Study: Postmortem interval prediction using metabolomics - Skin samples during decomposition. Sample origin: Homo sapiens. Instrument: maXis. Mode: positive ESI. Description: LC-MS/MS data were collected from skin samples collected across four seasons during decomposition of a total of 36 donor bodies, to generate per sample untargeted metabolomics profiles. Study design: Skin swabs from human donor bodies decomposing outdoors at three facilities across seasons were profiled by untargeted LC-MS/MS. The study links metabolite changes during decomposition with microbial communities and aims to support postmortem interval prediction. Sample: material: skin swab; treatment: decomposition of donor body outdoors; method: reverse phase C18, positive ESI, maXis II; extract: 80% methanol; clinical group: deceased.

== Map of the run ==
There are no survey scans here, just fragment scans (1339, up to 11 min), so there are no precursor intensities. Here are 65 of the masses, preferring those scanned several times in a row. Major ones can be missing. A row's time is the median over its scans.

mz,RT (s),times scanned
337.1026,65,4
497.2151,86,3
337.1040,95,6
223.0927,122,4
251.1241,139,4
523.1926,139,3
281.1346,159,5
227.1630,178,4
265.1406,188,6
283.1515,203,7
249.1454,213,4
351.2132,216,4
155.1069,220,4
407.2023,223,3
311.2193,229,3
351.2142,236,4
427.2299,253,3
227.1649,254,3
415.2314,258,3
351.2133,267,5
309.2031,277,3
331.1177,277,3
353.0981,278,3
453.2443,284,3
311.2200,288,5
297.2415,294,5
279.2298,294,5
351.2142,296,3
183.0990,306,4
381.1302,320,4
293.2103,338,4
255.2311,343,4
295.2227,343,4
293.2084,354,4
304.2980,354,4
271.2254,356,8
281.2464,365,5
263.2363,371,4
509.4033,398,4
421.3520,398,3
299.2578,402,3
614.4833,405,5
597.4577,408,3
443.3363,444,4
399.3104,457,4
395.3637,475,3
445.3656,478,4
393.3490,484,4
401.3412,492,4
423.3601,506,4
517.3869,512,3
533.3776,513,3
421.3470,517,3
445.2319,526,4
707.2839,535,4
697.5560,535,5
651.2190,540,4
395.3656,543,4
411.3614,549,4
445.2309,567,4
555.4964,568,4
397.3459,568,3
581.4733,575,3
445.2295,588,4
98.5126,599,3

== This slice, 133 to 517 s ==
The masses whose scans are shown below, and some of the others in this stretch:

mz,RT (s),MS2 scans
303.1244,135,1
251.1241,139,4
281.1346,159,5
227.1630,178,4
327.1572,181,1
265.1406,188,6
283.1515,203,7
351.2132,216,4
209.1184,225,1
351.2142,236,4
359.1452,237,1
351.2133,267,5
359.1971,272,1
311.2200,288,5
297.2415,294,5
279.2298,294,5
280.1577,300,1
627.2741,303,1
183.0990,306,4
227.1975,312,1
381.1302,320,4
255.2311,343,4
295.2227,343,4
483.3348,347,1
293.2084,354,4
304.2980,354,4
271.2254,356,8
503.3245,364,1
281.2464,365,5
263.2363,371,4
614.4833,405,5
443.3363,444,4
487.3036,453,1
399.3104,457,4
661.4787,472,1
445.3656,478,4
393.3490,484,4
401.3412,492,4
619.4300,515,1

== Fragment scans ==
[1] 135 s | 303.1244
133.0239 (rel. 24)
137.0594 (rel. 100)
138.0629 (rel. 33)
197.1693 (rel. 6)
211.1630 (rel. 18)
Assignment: C17H19O5+; most likely C17H18O5 as [M+H]+. No structure assigned. A better scan would help confirm this. Confidence 0.76.
Assigned peaks: 137.0594: C8H9O2+

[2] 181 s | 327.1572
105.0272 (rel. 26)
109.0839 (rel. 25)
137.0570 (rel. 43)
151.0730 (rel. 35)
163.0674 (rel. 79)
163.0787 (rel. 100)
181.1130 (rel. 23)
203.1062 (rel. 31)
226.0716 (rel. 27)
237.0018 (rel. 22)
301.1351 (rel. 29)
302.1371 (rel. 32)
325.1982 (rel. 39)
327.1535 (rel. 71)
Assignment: Formula: undetermined. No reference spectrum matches.

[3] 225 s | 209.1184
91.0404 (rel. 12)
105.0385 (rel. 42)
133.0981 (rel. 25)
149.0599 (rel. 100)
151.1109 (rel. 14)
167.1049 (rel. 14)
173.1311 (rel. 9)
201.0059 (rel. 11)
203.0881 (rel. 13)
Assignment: Ion formula probably C12H17O3+. A better scan would help confirm this. Confidence 0.87.
Assigned peaks: 91.0404: C3H7O3+ | 149.0599: C9H9O2+ | 151.1109: C10H15O+ | 167.1049: C10H15O2+

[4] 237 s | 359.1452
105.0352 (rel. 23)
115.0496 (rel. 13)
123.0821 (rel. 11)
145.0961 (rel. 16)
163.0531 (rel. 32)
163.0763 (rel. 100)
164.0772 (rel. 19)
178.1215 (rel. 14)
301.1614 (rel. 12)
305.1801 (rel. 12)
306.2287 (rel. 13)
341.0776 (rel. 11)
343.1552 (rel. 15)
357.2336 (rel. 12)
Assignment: By mass alone: 145.0961 C6H13N2O2+, 123.0821 C8H11O+. Formula candidates: C16H19N6O4+ 0.08. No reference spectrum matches.

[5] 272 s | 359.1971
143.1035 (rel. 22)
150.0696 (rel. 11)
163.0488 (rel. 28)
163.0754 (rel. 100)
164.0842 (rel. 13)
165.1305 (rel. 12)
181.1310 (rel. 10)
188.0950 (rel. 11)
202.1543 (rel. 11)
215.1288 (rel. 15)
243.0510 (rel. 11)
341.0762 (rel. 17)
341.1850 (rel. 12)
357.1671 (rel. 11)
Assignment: Ion formula probably C20H27N2O4+. Confidence 0.66.
Assigned peaks: 163.0488: C8H7N2O2+ | 163.0754: C10H11O2+ | 215.1288: C11H19O4+ | 341.1850: C20H25N2O3+

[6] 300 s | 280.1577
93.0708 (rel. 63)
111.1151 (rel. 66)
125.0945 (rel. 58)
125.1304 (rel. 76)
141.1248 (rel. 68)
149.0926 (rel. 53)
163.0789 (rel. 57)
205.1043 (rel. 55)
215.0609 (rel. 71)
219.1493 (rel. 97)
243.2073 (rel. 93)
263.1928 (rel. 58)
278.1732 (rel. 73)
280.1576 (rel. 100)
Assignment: By mass alone: 111.1151 C8H15+, 93.0708 C7H9+. Formula: undetermined. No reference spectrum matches.

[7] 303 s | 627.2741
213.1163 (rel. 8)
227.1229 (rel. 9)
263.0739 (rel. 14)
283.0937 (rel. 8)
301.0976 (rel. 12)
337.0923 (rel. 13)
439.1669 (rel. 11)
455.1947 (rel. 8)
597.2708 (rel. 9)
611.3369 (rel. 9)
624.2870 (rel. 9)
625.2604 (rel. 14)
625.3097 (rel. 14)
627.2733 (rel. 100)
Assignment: Ion formula probably C29H48KO12+.
Assigned peaks: 263.0739: C10H15O8+ | 301.0976: C19H18KO+ | 455.1947: C22H31O10+ | 597.2708: C28H46KO11+ | 627.2733: C29H48KO12+ precursor

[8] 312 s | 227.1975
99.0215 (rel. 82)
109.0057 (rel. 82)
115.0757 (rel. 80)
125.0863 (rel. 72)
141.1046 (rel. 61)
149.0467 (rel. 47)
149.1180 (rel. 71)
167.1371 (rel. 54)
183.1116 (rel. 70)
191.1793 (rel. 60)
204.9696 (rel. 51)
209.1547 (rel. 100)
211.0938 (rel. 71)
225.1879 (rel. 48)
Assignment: Ion formula probably C14H27O2+. A better scan would help confirm this. Some main peaks are unassigned, so the spectrum may be mixed.

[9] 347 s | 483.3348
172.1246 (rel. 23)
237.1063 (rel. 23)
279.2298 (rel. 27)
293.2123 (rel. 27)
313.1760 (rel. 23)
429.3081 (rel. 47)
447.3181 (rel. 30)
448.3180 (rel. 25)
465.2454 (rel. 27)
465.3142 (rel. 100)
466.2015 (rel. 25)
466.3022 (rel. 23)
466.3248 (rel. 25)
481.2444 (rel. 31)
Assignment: Neutral losses: 2 H2O to 447.3181, 3 H2O to 429.3081. Formula: undetermined. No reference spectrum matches.

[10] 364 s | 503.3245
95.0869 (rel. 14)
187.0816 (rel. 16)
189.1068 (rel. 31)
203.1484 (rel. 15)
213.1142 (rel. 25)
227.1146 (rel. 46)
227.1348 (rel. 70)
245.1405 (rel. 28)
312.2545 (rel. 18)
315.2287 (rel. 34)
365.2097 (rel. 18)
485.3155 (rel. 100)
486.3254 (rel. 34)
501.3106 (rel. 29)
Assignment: Neutral losses: H2O to 485.3155. By mass alone: 95.0869 C7H11+. Formula: undetermined. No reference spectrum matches.

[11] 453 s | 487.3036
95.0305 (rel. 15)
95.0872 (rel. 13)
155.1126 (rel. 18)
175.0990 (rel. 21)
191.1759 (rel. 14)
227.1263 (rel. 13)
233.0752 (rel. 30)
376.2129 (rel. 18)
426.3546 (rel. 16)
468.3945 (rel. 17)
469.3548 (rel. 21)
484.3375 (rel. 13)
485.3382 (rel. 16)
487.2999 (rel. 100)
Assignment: By mass alone: 95.0872 C7H11+. Formula: undetermined. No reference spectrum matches.

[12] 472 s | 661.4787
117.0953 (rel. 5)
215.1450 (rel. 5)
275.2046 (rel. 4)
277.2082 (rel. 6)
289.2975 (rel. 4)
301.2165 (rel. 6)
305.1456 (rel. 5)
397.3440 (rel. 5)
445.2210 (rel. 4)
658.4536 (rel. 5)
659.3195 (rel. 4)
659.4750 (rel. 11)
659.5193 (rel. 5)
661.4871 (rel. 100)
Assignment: Formula: undetermined. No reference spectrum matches.

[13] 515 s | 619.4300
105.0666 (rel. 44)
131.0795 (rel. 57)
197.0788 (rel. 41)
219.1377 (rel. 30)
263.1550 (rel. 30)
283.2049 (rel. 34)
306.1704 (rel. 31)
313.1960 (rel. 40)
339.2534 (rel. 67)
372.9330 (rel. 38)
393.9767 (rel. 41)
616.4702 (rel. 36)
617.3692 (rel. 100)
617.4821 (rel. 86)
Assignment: Ion formula probably C33H64O8P+. Another ion of the same compound would help confirm this.

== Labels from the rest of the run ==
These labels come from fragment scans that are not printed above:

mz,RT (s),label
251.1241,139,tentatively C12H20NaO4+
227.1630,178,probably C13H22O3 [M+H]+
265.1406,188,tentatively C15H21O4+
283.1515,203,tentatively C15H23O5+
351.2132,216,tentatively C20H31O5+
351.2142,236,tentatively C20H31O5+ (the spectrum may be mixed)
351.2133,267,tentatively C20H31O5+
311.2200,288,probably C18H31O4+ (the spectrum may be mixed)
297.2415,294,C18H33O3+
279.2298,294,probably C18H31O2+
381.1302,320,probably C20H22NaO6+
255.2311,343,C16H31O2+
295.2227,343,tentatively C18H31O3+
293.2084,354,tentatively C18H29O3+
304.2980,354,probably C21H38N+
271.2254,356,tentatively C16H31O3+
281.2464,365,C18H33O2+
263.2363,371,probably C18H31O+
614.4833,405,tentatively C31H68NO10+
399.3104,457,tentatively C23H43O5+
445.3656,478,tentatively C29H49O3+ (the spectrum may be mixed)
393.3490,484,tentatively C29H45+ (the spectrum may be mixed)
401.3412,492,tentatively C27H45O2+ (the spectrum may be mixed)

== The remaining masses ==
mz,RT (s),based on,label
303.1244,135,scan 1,probably C17H18O5 [M+H]+
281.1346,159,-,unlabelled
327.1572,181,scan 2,unlabelled
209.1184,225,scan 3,tentatively C12H17O3+
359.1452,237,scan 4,unlabelled
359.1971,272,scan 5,tentatively C20H27N2O4+
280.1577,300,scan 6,unlabelled
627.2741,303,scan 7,tentatively C29H48KO12+
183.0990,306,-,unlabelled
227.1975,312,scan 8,tentatively C14H27O2+ (the spectrum may be mixed)
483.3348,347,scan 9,unlabelled
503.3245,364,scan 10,unlabelled
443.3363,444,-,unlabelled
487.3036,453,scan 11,unlabelled
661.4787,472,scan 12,unlabelled
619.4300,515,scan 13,tentatively C33H64O8P+